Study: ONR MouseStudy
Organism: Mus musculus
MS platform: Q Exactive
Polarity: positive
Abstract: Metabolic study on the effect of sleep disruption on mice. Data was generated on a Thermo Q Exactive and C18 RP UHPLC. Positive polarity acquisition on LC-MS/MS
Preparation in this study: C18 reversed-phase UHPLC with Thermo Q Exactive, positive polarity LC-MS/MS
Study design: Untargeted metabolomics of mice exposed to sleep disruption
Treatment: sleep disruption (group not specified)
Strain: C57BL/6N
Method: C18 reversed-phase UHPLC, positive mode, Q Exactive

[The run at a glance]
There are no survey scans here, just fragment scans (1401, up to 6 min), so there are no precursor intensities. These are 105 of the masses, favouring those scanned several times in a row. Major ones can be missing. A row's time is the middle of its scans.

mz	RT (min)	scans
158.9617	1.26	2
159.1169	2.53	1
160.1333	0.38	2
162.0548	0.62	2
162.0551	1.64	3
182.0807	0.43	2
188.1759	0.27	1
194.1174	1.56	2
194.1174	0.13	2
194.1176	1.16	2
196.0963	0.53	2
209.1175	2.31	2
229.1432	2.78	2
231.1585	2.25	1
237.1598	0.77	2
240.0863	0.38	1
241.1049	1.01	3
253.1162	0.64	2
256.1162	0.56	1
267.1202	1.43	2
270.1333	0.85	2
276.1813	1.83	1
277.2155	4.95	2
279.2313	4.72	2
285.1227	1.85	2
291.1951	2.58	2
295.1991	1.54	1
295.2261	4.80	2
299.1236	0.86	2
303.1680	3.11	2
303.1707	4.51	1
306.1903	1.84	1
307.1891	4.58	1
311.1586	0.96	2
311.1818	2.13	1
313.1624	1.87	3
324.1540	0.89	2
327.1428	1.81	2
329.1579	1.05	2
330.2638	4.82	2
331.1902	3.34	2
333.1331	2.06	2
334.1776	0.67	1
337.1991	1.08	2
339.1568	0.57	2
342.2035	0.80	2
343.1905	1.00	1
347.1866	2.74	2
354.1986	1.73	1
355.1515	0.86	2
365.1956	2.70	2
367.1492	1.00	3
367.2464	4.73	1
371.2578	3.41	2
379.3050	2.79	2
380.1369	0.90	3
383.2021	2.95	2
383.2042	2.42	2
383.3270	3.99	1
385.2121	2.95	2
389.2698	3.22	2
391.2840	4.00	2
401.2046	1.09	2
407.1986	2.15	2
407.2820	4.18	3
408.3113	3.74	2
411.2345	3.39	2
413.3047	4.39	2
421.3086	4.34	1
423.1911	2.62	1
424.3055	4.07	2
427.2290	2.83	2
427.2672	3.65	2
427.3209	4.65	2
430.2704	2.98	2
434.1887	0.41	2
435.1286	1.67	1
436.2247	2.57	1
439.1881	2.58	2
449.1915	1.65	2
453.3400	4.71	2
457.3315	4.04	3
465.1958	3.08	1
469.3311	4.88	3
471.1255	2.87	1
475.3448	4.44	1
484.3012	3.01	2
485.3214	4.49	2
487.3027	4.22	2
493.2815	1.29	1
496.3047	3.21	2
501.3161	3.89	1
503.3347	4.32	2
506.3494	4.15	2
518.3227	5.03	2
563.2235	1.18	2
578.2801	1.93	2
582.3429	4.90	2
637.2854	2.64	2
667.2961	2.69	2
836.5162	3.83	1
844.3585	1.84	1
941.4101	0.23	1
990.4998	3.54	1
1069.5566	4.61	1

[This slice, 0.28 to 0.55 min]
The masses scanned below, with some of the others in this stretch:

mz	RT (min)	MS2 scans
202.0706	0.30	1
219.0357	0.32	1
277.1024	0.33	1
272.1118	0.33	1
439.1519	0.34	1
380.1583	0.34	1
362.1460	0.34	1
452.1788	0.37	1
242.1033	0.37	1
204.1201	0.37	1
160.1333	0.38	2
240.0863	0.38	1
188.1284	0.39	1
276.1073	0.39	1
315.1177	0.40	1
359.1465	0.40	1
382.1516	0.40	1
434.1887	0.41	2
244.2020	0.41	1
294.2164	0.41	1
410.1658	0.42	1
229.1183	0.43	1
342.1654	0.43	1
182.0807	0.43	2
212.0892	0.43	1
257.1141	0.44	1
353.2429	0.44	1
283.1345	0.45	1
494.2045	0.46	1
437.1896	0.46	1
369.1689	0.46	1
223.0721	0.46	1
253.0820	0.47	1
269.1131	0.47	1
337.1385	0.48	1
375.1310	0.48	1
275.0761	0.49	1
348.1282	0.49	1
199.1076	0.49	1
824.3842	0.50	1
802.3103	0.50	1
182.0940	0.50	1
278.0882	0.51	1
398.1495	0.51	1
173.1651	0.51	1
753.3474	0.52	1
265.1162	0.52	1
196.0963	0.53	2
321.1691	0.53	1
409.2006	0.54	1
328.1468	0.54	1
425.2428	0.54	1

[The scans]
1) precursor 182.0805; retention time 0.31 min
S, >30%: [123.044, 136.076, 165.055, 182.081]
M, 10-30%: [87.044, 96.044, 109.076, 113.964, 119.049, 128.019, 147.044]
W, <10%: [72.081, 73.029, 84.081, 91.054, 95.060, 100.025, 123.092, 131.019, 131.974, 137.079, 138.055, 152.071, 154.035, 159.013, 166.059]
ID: Formula C9H11NO3, ion [M+H]+. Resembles Tyrosine (NC(Cc1ccc(O)cc1)C(=O)O) but not peak for peak; possibly an isomer. Belongs to Organic acids and derivatives / Carboxylic acids and derivatives.
Peak assignments: 182.081 precursor | 165.055 C9H9O3+ | 147.044 C9H7O2+ | 136.076 C8H10NO+ | 123.044 C7H7O2+ | 119.049 C8H7O+ | 91.054 C7H7+

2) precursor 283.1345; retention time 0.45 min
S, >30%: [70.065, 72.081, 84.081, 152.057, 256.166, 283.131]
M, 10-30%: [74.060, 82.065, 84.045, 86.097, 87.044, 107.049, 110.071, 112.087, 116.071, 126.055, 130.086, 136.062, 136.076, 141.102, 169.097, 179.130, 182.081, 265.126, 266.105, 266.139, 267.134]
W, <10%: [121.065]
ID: By mass alone: 121.065 C8H9O+, 110.071 C5H8N3+, 107.049 C7H7O+, 87.044 C4H7O2+, 82.065 C5H8N+, 74.060 C3H8NO+, 72.081 C4H10N+, 70.065 C4H8N+.

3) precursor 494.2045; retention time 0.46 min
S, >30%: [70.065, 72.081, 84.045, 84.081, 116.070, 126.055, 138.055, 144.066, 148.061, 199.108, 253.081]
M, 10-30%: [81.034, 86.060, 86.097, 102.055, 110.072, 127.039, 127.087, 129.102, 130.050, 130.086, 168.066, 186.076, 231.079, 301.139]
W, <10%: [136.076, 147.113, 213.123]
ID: By mass alone: 168.066 C8H10NO3+, 147.113 C6H15N2O2+, 144.066 C6H10NO3+, 138.055 C7H8NO2+, 136.076 C8H10NO+, 130.086 C6H12NO2+, 130.050 C5H8NO3+, 129.102 C6H13N2O+, 127.087 C6H11N2O+, 116.070 C5H10NO2+, 102.055 C4H8NO2+, 86.097 C5H12N+, 86.060 C4H8NO+, 84.081 C5H10N+, 84.045 C4H6NO+, 81.034 C5H5O+, 72.081 C4H10N+, 70.065 C4H8N+. Ranked ion formulas (unconfirmed): C23H33N3O7P+ 0.08.

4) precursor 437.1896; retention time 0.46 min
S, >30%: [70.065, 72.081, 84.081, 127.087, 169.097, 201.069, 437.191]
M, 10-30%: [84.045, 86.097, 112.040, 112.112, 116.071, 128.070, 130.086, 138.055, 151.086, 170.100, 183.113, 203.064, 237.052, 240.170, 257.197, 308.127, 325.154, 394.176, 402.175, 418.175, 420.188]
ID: Ranked ion formulas (unconfirmed): C25H29N2O3S+ 0.54; C19H30N2NaO8+ 0.18. If right, neutral C25H28N2O3S, [M+H]+. If C25H29N2O3S+: peaks explained: 325.154 C19H21N2O3+, 308.127 C19H18NO3+, 203.064 C11H11N2S+, 183.113 C9H15N2O2+, 169.097 C8H13N2O2+, 151.086 C8H11N2O+, 138.055 C7H8NO2+, 130.086 C6H12NO2+, 128.070 C6H10NO2+, 127.087 C6H11N2O+, 116.071 C5H10NO2+, 112.112 C7H14N+, 112.040 C5H6NO2+, 86.097 C5H12N+, 84.081 C5H10N+, 84.045 C4H6NO+, 72.081 C4H10N+, 70.065 C4H8N+.

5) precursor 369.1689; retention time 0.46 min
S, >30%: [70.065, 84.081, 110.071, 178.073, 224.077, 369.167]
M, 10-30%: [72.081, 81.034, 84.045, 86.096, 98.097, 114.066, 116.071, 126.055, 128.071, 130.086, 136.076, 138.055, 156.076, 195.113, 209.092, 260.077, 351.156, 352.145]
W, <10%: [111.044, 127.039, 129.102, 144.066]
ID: By mass alone: 156.076 C6H10N3O2+, 144.066 C6H10NO3+, 138.055 C7H8NO2+, 136.076 C8H10NO+, 129.102 C6H13N2O+, 128.071 C6H10NO2+, 126.055 C6H8NO2+, 116.071 C5H10NO2+, 111.044 C6H7O2+, 98.097 C6H12N+, 86.096 C5H12N+, 84.081 C5H10N+, 84.045 C4H6NO+, 81.034 C5H5O+, 72.081 C4H10N+, 70.065 C4H8N+. Ranked ion formulas (unconfirmed): C16H26N4O4P+ 0.48; C15H25N6O3S+ 0.12.

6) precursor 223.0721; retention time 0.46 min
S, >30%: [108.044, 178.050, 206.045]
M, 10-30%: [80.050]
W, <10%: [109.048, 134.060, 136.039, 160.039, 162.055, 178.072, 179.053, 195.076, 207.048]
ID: C10H11N2O4+; most likely C10H10N2O4 as [M+H]+. No structure assigned. (p = 0.72).
Peak assignments: 206.045 C10H8NO4+ | 195.076 C9H11N2O3+ | 178.050 C9H8NO3+ | 162.055 C9H8NO2+ | 160.039 C9H6NO2+ | 136.039 C7H6NO2+ | 134.060 C8H8NO+ | 108.044 C6H6NO+ | 80.050 C5H6N+

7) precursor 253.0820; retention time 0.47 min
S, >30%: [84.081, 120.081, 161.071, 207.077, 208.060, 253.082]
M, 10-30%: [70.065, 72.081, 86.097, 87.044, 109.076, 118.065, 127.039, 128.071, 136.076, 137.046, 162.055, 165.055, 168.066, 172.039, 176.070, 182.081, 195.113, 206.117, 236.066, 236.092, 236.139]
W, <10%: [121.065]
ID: The ion is C11H13N2O5+. (p = 0.97).
Peak assignments: 253.082 precursor | 208.060 C10H10NO4+ | 207.077 C10H11N2O3+ | 182.081 C9H12NO3+ | 176.070 C10H10NO2+ | 172.039 C10H6NO2+ | 168.066 C8H10NO3+ | 165.055 C9H9O3+ | 162.055 C9H8NO2+ | 161.071 C9H9N2O+ | 136.076 C8H10NO+ | 128.071 C6H10NO2+ | 127.039 C6H7O3+ | 121.065 C8H9O+ | 120.081 C8H10N+ | 118.065 C8H8N+ | 109.076 C6H9N2+ | 87.044 C4H7O2+ | 84.081 C5H10N+ | 70.065 C4H8N+

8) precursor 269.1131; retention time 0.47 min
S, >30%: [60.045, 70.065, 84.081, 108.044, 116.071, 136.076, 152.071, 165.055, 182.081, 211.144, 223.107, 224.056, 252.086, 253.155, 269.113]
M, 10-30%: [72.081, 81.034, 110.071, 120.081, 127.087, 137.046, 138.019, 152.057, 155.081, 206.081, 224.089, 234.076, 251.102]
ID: Likely Ser-Tyr, NC(CO)C(=O)NC(Cc1ccc(O)cc1)C(=O)O or a close isomer (C12H16N2O5, [M+H]+). (p = 0.86). Class: Carboxylic acids and derivatives.
Peak assignments: 269.113 precursor | 252.086 C12H14NO5+ | 251.102 C12H15N2O4+ | 234.076 C12H12NO4+ | 224.056 C10H10NO5+ | 223.107 C11H15N2O3+ | 206.081 C11H12NO3+ | 182.081 C9H12NO3+ | 165.055 C9H9O3+ | 155.081 C7H11N2O2+ | 152.071 C8H10NO2+ | 138.019 C6H4NO3+ | 136.076 C8H10NO+ | 127.087 C6H11N2O+ | 120.081 C8H10N+ | 116.071 C5H10NO2+ | 108.044 C6H6NO+ | 84.081 C5H10N+ | 81.034 C5H5O+ | 72.081 C4H10N+ | 70.065 C4H8N+ | 60.045 C2H6NO+
Candidates for C12H16N2O5 [M+H]+, with the chance of each: 40% Ser-Tyr, NC(CO)C(=O)NC(Cc1ccc(O)cc1)C(=O)O | 60% something else

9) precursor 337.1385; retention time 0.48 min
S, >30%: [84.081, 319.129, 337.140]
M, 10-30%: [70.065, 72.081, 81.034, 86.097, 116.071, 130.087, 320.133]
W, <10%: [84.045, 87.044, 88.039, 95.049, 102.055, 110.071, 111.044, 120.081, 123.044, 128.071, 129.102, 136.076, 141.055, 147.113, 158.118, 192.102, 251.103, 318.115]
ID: Ion formula probably C16H21N2O6+. A better scan would help confirm this. (p = 0.60).
Peak assignments: 337.140 precursor | 319.129 C16H19N2O5+ | 251.103 C12H15N2O4+ | 192.102 C11H14NO2+ | 158.118 C8H16NO2+ | 147.113 C6H15N2O2+ | 141.055 C7H9O3+ | 136.076 C8H10NO+ | 130.087 C6H12NO2+ | 129.102 C6H13N2O+ | 128.071 C6H10NO2+ | 123.044 C7H7O2+ | 120.081 C8H10N+ | 116.071 C5H10NO2+ | 111.044 C6H7O2+ | 102.055 C4H8NO2+ | 95.049 C6H7O+ | 88.039 C3H6NO2+ | 87.044 C4H7O2+ | 86.097 C5H12N+ | 84.081 C5H10N+ | 84.045 C4H6NO+ | 81.034 C5H5O+ | 72.081 C4H10N+ | 70.065 C4H8N+

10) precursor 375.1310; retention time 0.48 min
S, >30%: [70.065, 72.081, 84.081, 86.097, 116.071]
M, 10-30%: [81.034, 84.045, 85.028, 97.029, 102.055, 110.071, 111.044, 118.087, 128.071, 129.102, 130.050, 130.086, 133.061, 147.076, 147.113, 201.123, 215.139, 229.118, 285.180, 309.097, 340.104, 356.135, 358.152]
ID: By mass alone: 147.113 C6H15N2O2+, 147.076 C5H11N2O3+, 130.086 C6H12NO2+, 130.050 C5H8NO3+, 129.102 C6H13N2O+, 118.087 C5H12NO2+, 116.071 C5H10NO2+, 110.071 C5H8N3+, 102.055 C4H8NO2+, 97.029 C5H5O2+, 86.097 C5H12N+, 85.028 C4H5O2+, 84.081 C5H10N+, 84.045 C4H6NO+, 81.034 C5H5O+, 72.081 C4H10N+, 70.065 C4H8N+. Ranked ion formulas (unconfirmed): C15H24N2O7P+ 0.13.

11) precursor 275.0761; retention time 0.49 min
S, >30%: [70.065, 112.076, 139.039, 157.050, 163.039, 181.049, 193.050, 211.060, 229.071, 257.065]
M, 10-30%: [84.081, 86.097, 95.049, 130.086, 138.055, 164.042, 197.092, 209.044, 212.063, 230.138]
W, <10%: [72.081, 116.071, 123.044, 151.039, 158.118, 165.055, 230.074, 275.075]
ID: C10H12N4NaO4+; most likely C10H12N4O4 as [M+Na]+. No structure assigned. A better scan would help confirm this. (p = 0.83).
Peak assignments: 275.075 precursor | 257.065 C10H10N4NaO3+ | 229.071 C9H10N4NaO2+ | 211.060 C9H8N4NaO+ | 157.050 C7H9O4+ | 151.039 C8H7O3+ | 139.039 C7H7O3+ | 138.055 C7H8NO2+ | 123.044 C7H7O2+ | 116.071 C5H10NO2+ | 112.076 C6H10NO+ | 95.049 C6H7O+ | 84.081 C5H10N+ | 72.081 C4H10N+ | 70.065 C4H8N+
Candidates for C10H12N4O4 [M+Na]+, with the chance of each: 23% Deoxyinosine, O=c1[nH]cnc2c1ncn2C1CC(O)C(CO)O1 | 77% something else

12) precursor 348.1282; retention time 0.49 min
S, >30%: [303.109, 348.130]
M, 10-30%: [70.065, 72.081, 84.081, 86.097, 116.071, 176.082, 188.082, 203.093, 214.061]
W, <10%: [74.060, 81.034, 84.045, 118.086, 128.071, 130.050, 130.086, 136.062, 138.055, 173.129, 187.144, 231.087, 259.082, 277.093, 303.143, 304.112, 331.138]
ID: Ion formula probably C14H22NO9+. A better scan would help confirm this. (p = 0.90).
Peak assignments: 348.130 precursor | 303.109 C13H19O8+ | 277.093 C11H17O8+ | 259.082 C11H15O7+ | 231.087 C10H15O6+ | 176.082 C11H12O2+• | 81.034 C5H5O+

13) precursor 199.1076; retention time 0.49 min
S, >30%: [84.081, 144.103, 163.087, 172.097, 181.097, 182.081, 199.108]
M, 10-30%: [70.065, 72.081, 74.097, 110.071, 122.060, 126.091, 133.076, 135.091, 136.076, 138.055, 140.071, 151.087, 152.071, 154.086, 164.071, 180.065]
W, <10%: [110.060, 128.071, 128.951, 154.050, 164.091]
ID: Comes out with scan 1, and together they fit one molecule, C9H11NO3, as [M+H]+ there and [M+NH4]+ here. That would make the ion C9H15N2O3+.
Peak assignments: 199.108 precursor | 182.081 C9H12NO3+ | 181.097 C9H13N2O2+ | 172.097 C8H14NO3+ | 164.071 C9H10NO2+ | 163.087 C9H11N2O+ | 154.086 C8H12NO2+ | 154.050 C7H8NO3+ | 152.071 C8H10NO2+ | 151.087 C8H11N2O+ | 144.103 C7H14NO2+ | 140.071 C7H10NO2+ | 138.055 C7H8NO2+ | 136.076 C8H10NO+ | 135.091 C8H11N2+ | 133.076 C8H9N2+ | 128.071 C6H10NO2+ | 126.091 C7H12NO+ | 122.060 C7H8NO+ | 110.060 C6H8NO+ | 84.081 C5H10N+ | 74.097 C4H12N+ | 72.081 C4H10N+ | 70.065 C4H8N+

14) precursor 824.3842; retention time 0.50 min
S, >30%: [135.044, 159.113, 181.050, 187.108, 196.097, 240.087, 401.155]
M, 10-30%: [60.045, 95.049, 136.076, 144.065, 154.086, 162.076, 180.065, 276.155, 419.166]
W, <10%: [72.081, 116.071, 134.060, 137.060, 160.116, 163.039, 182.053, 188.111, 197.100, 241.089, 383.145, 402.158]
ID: By mass alone: 159.113 C7H15N2O2+, 144.065 C6H10NO3+, 136.076 C8H10NO+, 116.071 C5H10NO2+, 95.049 C6H7O+, 72.081 C4H10N+, 60.045 C2H6NO+.

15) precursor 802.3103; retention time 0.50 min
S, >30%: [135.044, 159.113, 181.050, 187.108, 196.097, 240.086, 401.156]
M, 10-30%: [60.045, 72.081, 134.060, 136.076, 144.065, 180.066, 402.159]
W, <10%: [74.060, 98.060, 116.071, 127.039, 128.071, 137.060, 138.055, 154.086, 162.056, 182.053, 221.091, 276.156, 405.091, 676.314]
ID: By mass alone: 159.113 C7H15N2O2+, 154.086 C8H12NO2+, 144.065 C6H10NO3+, 138.055 C7H8NO2+, 136.076 C8H10NO+, 128.071 C6H10NO2+, 72.081 C4H10N+, 60.045 C2H6NO+.

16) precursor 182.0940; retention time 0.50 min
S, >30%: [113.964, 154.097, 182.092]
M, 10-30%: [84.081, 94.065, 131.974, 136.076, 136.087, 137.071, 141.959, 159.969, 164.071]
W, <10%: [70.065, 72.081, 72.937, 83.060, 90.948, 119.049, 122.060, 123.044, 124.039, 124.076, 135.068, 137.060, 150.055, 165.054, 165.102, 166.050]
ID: By mass alone: 154.097 C7H12N3O+, 136.087 C7H10N3+, 124.076 C7H10NO+, 124.039 C6H6NO2+, 94.065 C6H8N+, 84.081 C5H10N+, 83.060 C4H7N2+, 72.081 C4H10N+, 70.065 C4H8N+.

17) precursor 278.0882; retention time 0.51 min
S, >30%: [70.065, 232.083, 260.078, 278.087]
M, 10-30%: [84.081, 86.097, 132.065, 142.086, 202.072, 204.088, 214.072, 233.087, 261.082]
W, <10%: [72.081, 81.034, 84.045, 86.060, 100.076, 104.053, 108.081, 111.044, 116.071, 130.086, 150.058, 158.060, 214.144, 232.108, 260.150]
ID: Best formula C11H11N5O4 as [M+H]+; not identified further.
Peak assignments: 278.087 precursor | 260.078 C11H10N5O3+ | 232.083 C10H10N5O2+ | 214.072 C10H8N5O+ | 204.088 C9H10N5O+ | 202.072 C9H8N5O+ | 111.044 C6H7O2+ | 108.081 C7H10N+ | 86.060 C4H8NO+ | 84.045 C4H6NO+ | 81.034 C5H5O+ | 70.065 C4H8N+

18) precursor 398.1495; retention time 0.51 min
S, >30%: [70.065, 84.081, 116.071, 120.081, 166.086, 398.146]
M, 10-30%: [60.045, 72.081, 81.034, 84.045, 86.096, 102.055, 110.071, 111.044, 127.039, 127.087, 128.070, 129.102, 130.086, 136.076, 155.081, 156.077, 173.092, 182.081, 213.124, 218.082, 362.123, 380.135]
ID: By mass alone: 173.092 C7H13N2O3+, 136.076 C8H10NO+, 130.086 C6H12NO2+, 120.081 C8H10N+, 116.071 C5H10NO2+, 102.055 C4H8NO2+, 86.096 C5H12N+, 84.081 C5H10N+, 84.045 C4H6NO+, 81.034 C5H5O+, 72.081 C4H10N+, 70.065 C4H8N+, 60.045 C2H6NO+. Ranked ion formulas (unconfirmed): C24H20N3O3+ 0.40.

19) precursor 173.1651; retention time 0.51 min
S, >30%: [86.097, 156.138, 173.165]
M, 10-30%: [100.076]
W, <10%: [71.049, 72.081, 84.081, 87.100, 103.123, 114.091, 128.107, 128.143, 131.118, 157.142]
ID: C9H21N2O+; most likely C9H20N2O as [M+H]+. No structure assigned. (p = 0.97). Class: Carboximidic acids and derivatives.
Peak assignments: 173.165 precursor | 156.138 C9H18NO+ | 131.118 C6H15N2O+ | 128.143 C8H18N+ | 128.107 C7H14NO+ | 114.091 C6H12NO+ | 103.123 C5H15N2+ | 100.076 C5H10NO+ | 86.097 C5H12N+ | 84.081 C5H10N+ | 72.081 C4H10N+ | 71.049 C4H7O+

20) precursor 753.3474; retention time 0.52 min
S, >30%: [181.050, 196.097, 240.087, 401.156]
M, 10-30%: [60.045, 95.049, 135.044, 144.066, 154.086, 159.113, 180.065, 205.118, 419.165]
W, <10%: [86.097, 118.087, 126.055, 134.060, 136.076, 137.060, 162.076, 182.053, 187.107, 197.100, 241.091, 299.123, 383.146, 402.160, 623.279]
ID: By mass alone: 154.086 C8H12NO2+, 144.066 C6H10NO3+, 118.087 C5H12NO2+, 86.097 C5H12N+, 60.045 C2H6NO+.

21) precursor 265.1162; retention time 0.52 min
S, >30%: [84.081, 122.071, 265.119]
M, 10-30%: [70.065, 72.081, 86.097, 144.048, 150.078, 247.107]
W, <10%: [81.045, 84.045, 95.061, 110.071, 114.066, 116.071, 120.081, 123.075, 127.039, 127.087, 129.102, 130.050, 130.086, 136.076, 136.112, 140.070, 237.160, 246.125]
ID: The ion is C11H18N2NaO4+. This ion alone may not settle the call.

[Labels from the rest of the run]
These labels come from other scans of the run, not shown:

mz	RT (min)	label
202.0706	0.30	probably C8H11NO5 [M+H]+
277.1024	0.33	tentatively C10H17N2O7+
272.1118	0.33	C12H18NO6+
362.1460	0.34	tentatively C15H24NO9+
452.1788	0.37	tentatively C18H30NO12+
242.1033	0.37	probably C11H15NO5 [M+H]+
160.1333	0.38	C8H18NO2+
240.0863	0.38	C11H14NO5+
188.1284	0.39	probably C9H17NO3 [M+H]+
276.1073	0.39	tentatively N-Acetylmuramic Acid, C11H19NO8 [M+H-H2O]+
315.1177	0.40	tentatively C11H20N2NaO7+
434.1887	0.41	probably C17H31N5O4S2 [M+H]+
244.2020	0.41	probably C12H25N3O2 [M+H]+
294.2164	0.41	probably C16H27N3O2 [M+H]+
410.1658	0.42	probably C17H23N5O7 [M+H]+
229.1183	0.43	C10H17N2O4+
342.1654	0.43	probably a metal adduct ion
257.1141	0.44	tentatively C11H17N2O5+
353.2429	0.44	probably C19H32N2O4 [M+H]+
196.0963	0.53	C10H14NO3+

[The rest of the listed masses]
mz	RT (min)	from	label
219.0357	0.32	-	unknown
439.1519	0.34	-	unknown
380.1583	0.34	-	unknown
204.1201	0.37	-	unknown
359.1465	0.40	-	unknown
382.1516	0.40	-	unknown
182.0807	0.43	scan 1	tentatively Tyrosine or an isomer, C9H11NO3 [M+H]+
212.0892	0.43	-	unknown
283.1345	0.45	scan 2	unknown
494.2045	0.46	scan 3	unknown
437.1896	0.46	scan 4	unknown
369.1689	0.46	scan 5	unknown
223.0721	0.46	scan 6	probably C10H10N2O4 [M+H]+
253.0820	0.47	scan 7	C11H13N2O5+
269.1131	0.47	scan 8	likely Ser-Tyr or an isomer, C12H16N2O5 [M+H]+
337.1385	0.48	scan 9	tentatively C16H21N2O6+
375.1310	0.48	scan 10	unknown
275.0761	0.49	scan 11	probably C10H12N4O4 [M+Na]+
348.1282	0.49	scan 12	tentatively C14H22NO9+
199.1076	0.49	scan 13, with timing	probably [M+NH4]+ of the molecule that gives 182.0807 (tentatively Tyrosine or an isomer)
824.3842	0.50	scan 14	unknown
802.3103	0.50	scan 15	unknown
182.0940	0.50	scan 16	unknown
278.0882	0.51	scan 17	probably C11H11N5O4 [M+H]+
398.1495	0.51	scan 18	unknown
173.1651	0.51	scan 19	probably C9H20N2O [M+H]+
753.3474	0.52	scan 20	unknown
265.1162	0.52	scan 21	probably C11H18N2NaO4+
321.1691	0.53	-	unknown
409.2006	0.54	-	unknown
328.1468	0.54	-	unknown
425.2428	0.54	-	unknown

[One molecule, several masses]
- At 0.43 min, 2 masses probably come from one molecule, tentatively Tyrosine or an isomer (C9H11NO3): 182.0807 [M+H]+ and 199.1076 [M+NH4]+.